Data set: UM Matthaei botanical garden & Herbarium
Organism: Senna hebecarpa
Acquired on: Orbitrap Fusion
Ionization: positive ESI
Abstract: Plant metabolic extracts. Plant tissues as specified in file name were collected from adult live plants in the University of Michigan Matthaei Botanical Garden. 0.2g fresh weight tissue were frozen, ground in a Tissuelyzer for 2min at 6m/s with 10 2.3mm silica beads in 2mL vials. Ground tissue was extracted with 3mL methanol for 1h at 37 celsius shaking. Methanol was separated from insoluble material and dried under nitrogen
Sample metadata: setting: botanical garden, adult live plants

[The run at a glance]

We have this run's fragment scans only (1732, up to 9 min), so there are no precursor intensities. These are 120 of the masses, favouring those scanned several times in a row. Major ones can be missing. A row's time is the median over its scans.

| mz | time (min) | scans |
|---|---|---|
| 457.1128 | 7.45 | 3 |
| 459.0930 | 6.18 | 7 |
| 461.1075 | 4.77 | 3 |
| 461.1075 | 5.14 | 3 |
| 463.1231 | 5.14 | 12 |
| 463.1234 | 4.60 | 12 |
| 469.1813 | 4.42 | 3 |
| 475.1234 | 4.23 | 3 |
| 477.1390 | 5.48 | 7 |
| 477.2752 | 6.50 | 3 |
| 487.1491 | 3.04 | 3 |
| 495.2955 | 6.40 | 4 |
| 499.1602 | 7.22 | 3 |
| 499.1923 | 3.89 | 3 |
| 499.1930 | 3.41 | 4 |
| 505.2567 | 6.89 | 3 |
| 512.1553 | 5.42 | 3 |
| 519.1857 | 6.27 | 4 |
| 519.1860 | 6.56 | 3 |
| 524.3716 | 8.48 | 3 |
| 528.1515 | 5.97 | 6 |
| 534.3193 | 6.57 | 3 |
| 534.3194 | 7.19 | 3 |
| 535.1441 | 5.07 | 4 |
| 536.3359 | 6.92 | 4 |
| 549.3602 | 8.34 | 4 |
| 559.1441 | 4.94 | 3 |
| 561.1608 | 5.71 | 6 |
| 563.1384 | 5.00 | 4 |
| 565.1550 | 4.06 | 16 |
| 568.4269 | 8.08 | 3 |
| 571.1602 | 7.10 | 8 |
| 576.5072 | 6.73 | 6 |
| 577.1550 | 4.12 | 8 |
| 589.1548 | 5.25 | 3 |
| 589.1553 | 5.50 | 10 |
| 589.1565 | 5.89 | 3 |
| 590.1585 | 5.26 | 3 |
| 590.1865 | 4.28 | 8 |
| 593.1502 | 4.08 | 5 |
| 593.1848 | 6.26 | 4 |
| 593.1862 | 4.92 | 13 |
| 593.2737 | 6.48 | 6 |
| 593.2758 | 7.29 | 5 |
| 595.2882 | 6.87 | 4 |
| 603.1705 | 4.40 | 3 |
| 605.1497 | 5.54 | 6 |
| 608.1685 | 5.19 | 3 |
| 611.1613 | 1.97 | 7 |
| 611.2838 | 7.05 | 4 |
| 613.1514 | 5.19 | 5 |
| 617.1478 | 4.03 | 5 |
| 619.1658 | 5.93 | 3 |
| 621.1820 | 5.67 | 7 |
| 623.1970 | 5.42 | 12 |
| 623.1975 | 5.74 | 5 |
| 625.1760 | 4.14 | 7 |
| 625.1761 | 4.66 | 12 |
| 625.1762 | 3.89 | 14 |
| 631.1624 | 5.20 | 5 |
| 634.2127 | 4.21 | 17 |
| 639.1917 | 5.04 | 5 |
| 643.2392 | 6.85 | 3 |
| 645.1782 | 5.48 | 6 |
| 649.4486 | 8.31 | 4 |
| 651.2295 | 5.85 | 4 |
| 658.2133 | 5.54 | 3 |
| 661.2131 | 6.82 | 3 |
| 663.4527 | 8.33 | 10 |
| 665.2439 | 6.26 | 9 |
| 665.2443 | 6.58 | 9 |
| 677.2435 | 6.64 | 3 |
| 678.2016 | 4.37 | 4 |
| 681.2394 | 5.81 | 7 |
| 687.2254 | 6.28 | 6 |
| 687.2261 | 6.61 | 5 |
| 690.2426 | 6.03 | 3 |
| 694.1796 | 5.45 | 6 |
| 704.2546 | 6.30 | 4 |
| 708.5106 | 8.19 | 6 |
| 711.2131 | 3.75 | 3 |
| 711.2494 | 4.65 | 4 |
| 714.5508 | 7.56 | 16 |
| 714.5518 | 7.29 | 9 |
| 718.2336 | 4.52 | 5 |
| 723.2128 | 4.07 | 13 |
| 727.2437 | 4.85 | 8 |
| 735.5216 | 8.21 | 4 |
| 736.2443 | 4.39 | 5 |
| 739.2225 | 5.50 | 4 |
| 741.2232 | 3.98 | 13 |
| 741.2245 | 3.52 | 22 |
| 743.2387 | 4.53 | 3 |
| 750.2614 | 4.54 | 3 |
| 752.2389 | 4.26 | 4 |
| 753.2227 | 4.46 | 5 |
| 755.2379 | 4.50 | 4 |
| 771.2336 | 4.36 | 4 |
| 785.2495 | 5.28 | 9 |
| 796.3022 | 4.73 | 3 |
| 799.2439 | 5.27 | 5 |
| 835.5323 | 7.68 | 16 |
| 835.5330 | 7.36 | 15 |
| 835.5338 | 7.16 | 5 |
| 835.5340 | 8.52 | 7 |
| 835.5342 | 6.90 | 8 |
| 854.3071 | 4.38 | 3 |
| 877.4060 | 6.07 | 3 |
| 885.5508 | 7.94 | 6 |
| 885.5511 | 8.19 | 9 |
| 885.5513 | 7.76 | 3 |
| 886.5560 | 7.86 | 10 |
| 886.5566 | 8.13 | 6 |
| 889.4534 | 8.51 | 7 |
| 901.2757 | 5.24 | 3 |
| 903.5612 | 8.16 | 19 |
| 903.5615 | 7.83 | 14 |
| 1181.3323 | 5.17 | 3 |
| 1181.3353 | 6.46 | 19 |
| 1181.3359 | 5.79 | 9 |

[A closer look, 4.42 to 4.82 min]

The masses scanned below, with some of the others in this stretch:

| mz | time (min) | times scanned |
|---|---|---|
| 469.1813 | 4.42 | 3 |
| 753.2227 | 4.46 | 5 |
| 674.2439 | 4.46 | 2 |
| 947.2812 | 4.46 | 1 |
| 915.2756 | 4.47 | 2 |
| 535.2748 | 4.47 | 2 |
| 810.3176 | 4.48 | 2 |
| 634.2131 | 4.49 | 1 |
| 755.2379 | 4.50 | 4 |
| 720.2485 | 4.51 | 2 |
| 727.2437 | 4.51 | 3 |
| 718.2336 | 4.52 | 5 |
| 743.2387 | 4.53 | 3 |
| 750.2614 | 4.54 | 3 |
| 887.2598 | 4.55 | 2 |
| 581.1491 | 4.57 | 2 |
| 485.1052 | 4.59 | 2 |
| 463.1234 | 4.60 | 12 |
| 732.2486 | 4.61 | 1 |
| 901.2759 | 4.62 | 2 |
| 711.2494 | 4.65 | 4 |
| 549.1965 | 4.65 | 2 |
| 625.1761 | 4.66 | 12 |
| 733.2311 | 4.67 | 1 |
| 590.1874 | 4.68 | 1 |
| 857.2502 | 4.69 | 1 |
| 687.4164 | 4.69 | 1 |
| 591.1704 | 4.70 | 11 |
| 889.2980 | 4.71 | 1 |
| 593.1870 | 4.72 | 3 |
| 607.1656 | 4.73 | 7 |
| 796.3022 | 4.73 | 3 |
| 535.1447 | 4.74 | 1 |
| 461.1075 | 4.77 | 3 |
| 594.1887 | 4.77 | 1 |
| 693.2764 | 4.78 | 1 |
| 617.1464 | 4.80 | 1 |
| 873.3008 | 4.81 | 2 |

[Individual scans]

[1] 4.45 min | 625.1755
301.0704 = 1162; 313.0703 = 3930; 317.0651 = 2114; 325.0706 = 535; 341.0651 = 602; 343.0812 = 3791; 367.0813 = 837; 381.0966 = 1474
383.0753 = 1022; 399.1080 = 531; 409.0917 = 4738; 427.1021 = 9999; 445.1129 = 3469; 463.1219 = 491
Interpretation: The ion is C28H33O16+. Likely class: Flavonoids.

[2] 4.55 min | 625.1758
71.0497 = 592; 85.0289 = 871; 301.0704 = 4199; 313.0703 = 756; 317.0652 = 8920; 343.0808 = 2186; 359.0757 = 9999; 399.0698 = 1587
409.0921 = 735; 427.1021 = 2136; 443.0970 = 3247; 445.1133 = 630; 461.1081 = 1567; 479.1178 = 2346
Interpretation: The ion is C28H33O16+.

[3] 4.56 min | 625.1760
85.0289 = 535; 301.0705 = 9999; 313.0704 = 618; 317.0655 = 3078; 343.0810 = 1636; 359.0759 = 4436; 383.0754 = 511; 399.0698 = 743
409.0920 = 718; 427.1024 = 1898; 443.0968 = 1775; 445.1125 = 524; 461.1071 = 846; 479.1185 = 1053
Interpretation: The ion is C28H33O16+.

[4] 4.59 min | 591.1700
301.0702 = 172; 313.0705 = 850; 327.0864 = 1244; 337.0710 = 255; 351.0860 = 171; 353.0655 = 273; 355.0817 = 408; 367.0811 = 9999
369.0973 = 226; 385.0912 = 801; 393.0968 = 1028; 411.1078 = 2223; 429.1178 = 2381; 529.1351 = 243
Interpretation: The ion is C28H31O14+. Likely class: Flavonoids.

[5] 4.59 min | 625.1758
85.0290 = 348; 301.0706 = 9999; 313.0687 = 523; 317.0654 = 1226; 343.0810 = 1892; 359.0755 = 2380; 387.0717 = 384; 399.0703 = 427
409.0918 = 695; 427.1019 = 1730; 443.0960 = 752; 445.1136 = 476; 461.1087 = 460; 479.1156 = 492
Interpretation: The ion is C28H33O16+.

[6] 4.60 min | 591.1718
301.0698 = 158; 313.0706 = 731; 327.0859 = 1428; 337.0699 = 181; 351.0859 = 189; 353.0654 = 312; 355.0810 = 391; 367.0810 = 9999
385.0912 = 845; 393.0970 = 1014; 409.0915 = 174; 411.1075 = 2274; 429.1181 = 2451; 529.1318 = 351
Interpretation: The ion is C28H31O14+. Likely class: Flavonoids.

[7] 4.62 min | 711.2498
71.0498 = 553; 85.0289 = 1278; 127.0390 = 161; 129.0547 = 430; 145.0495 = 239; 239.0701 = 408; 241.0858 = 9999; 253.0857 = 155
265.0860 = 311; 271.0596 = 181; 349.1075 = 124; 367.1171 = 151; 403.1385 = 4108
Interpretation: Ion C33H43O17+, likely [M+H]+ of C33H42O17; structure open.

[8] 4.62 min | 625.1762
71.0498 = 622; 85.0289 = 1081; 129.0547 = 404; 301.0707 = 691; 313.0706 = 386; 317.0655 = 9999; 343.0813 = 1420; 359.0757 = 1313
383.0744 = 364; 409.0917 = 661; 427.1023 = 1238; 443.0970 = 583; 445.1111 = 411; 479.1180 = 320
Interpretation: The ion is C28H33O16+. Likely class: Flavonoids.

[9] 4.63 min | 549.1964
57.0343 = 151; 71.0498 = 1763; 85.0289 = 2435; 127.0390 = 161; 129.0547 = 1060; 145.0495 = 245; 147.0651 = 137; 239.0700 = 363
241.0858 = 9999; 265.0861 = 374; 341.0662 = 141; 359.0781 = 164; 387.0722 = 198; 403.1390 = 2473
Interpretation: Ion C27H33O12+, likely [M+H]+ of C27H32O12; structure open.

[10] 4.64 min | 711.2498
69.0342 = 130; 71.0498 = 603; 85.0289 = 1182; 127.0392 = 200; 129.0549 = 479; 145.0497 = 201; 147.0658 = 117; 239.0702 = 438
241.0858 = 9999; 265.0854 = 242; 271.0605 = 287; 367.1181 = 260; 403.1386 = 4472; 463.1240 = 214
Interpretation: Ion C33H43O17+, likely [M+H]+ of C33H42O17; structure open.

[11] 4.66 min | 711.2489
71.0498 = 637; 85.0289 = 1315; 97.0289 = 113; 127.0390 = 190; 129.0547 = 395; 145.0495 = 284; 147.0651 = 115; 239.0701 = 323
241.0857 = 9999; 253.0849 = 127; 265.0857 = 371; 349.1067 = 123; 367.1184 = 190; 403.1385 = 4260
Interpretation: Ion C33H43O17+, likely [M+H]+ of C33H42O17; structure open.

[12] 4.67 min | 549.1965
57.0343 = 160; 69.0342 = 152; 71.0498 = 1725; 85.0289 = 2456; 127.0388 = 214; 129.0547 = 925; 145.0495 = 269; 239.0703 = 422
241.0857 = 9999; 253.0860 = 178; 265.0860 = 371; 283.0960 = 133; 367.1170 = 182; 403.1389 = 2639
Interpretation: Ion C27H33O12+, likely [M+H]+ of C27H32O12; structure open.

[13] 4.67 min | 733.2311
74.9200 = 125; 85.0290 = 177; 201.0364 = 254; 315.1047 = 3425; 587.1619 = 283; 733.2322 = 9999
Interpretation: Elutes with scan 7, and together they fit one molecule, C33H42O17, as [M+H]+ there and [M+Na]+ here. The ion is then C33H42NaO17+.

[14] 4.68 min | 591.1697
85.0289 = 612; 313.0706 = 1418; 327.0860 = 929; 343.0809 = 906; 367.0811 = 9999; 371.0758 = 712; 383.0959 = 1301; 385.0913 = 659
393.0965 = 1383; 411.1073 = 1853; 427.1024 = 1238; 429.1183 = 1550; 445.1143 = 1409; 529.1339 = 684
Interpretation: The ion is C28H31O14+.

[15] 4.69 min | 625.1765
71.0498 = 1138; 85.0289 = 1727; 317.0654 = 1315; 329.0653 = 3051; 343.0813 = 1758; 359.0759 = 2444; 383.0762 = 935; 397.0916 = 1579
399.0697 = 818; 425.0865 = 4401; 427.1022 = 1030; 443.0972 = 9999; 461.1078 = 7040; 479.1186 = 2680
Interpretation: The ion is C28H33O16+.

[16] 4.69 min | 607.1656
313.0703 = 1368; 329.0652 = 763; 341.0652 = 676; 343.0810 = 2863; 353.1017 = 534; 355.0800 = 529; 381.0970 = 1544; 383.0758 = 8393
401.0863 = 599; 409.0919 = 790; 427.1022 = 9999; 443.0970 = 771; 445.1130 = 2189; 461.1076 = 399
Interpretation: Ion C28H31O15+, likely [M+H]+ of C28H30O15; structure open.

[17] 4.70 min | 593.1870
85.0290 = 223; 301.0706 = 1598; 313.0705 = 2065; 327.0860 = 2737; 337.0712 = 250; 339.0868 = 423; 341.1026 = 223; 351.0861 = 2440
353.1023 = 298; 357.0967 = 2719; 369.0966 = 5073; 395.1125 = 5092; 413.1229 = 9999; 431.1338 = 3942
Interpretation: The ion is C28H33O14+.

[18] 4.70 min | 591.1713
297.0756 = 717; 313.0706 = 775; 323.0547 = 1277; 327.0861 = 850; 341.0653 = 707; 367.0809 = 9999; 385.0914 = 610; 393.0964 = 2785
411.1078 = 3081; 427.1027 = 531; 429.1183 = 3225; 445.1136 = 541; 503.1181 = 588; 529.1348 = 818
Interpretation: The ion is C28H31O14+. Likely class: Flavonoids.

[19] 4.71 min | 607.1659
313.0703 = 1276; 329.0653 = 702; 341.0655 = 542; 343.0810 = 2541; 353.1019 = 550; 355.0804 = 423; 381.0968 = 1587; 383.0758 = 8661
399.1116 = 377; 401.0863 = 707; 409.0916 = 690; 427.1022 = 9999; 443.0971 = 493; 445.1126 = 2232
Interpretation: Ion C28H31O15+, likely [M+H]+ of C28H30O15; structure open.

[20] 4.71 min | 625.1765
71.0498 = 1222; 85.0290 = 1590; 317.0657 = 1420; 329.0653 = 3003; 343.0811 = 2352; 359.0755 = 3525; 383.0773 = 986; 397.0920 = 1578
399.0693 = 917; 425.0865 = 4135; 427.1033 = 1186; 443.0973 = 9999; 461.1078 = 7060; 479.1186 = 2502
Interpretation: The ion is C28H33O16+.

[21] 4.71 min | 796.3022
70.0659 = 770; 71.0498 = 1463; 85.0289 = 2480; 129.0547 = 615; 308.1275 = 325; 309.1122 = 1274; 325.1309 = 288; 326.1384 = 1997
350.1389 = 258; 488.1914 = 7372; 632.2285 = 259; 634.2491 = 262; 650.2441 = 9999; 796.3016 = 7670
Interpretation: Precursor loses C6H10O4 to 650.2441. Ion C37H50NO18+, likely [M+H]+ of C37H49NO18; structure open.

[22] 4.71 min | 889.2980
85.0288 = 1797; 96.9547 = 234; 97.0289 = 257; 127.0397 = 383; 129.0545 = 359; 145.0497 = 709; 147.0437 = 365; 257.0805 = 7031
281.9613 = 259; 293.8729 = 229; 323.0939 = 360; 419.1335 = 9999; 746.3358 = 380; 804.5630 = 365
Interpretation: Ion C39H53O23+, likely [M+H]+ of C39H52O23; structure open. Likely class: Flavonoids.

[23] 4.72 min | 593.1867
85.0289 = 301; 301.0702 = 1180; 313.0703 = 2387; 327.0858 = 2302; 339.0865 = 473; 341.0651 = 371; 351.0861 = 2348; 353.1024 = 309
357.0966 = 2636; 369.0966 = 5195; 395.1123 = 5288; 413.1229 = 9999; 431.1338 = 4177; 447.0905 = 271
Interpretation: The ion is C28H33O14+.

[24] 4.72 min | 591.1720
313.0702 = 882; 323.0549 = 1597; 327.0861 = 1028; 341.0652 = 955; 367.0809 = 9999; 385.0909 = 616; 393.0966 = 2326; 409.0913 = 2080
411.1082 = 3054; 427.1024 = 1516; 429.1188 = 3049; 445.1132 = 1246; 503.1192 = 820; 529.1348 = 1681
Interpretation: The ion is C28H31O14+.

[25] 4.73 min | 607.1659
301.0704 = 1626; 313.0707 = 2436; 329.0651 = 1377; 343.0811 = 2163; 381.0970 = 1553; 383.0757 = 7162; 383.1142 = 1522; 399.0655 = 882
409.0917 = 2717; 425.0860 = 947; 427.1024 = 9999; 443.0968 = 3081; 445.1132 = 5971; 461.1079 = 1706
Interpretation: Ion C28H31O15+, likely [M+H]+ of C28H30O15; structure open.

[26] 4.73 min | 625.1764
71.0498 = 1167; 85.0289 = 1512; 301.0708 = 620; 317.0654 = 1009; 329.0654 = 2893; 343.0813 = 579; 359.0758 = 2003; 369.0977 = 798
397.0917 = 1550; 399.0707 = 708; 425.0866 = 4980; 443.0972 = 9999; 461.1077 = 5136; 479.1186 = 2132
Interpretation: The ion is C28H33O16+.

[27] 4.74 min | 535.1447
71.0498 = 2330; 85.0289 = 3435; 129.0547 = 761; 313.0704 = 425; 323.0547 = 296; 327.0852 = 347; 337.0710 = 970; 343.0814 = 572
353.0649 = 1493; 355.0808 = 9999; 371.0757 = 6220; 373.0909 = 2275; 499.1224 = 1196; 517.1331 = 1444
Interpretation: Ion C25H27O13+, likely [M+H]+ of C25H26O13; structure open.

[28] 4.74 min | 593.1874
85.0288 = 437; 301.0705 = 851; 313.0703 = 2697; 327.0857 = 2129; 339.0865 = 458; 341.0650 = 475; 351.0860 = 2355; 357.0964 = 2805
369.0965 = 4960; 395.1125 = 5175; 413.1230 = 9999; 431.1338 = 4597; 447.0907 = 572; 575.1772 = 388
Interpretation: The ion is C28H33O14+.

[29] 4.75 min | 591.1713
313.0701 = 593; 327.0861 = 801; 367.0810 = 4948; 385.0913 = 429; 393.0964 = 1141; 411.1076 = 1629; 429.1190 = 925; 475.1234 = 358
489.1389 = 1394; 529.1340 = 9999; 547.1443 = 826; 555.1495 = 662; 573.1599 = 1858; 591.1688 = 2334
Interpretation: The ion is C28H31O14+.

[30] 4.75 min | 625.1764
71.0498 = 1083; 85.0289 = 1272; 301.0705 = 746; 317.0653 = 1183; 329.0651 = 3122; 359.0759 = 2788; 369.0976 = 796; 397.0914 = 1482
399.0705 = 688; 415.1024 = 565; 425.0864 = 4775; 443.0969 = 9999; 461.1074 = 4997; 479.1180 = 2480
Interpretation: The ion is C28H33O16+.

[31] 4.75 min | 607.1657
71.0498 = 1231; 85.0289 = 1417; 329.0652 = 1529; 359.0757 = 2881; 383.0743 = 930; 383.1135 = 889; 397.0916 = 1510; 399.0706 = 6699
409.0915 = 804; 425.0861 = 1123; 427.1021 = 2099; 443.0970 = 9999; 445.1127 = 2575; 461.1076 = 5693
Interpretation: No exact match. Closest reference: a known compound, CC1OC(c2c(O)cc3oc(-c4ccc(O)cc4)cc(=O)c3c2O)C(OC2OC(C)C(O)C(O)C2O)C(O)C1=O ([M+H]+ 561.1603), shifted by +46.0055 (+CH2O2). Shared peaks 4, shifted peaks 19. Formula C28H30O15, [M+H]+. The scaffold is a hypothesis.

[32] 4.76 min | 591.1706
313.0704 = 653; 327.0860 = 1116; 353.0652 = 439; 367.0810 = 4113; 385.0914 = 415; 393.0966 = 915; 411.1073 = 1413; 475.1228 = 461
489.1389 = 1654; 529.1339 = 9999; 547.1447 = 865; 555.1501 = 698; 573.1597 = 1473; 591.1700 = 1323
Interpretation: The ion is C28H31O14+. Likely class: Flavonoids.

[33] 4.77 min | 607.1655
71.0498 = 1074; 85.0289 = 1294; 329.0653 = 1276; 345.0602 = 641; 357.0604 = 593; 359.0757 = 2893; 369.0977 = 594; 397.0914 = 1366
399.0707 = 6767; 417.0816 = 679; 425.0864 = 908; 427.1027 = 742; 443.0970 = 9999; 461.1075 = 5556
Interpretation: Level 3: related to the [M+H]+ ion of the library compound, CC1OC(c2c(O)cc3oc(-c4ccc(O)cc4)cc(=O)c3c2O)C(OC2OC(C)C(O)C(O)C2O)C(O)C1=O, with +CH2O2 (+46.0055 Da). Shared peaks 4, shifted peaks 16. So [M+H]+ of C28H30O15. The link is tentative.

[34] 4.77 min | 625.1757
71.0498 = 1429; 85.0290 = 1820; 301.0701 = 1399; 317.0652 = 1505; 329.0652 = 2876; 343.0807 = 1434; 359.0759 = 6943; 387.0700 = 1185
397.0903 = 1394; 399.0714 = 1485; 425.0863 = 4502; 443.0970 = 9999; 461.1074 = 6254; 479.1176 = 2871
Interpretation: The ion is C28H33O16+.

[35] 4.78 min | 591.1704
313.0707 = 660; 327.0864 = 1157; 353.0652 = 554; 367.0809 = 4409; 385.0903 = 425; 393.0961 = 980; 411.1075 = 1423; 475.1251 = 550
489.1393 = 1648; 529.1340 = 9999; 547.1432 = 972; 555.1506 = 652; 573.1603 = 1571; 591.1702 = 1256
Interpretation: The ion is C28H31O14+.

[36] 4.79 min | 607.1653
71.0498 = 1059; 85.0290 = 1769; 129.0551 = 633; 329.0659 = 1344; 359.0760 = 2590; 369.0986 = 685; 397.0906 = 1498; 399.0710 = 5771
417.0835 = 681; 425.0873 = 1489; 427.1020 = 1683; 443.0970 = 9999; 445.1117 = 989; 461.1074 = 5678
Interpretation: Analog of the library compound (CC1OC(c2c(O)cc3oc(-c4ccc(O)cc4)cc(=O)c3c2O)C(OC2OC(C)C(O)C(O)C2O)C(O)C1=O); mass difference +46.0055, +CH2O2. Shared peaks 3, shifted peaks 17. That gives C28H30O15 ([M+H]+). Treat the relationship as a lead only.

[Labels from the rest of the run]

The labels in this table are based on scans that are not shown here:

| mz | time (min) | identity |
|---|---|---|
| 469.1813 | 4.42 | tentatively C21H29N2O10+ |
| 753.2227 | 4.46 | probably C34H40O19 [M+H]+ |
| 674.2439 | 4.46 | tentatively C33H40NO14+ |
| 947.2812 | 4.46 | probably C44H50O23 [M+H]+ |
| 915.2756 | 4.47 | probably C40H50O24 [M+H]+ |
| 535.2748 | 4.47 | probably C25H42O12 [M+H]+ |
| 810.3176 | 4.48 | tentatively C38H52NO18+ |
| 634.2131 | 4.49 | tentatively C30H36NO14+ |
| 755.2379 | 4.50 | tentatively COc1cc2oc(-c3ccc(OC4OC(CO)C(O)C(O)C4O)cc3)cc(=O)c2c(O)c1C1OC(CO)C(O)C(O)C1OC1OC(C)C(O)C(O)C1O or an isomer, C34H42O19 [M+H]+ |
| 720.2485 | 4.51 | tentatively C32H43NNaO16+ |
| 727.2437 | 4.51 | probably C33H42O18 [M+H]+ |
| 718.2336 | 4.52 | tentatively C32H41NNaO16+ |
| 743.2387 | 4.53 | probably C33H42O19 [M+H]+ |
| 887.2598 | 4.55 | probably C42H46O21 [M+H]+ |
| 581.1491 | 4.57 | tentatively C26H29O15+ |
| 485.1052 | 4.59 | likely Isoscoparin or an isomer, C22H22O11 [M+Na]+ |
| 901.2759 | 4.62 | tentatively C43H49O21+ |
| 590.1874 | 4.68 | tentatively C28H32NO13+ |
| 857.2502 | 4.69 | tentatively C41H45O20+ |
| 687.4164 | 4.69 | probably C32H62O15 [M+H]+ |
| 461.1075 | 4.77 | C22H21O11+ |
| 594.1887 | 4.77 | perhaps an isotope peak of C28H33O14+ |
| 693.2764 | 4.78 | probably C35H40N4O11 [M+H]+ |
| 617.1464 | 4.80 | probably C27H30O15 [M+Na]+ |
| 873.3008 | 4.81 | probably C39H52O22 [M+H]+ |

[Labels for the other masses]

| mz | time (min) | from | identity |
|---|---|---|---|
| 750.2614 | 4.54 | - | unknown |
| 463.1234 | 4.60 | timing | probably [M+H]+ of the molecule that gives 485.1052 (likely Isoscoparin or an isomer) |
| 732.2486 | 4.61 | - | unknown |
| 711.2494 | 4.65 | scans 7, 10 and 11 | probably C33H42O17 [M+H]+ |
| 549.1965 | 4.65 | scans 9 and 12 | probably C27H32O12 [M+H]+ |
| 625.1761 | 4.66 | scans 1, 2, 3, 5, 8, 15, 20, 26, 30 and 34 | C28H33O16+ |
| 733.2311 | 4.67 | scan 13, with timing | probably [M+Na]+ of the molecule that gives 711.2494 (C33H42O17) |
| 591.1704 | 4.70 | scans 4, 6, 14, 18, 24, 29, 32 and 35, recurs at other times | C28H31O14+ (perhaps background, or a peak's tail) |
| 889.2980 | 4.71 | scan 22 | probably C39H52O23 [M+H]+ |
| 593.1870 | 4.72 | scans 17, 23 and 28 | C28H33O14+ |
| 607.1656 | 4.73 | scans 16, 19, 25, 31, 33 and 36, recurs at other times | probably C28H30O15 [M+H]+ (perhaps background, or a peak's tail) |
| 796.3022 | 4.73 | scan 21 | probably C37H49NO18 [M+H]+ |
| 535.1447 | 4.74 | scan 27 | probably C25H26O13 [M+H]+ |

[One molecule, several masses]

- At 4.59 min, 2 masses probably come from one molecule, likely Isoscoparin or an isomer (C22H22O11): 485.1052 [M+Na]+ and 463.1234 [M+H]+.
- At 4.65 min, 2 masses probably come from one molecule, C33H42O17: 711.2494 [M+H]+ and 733.2311 [M+Na]+.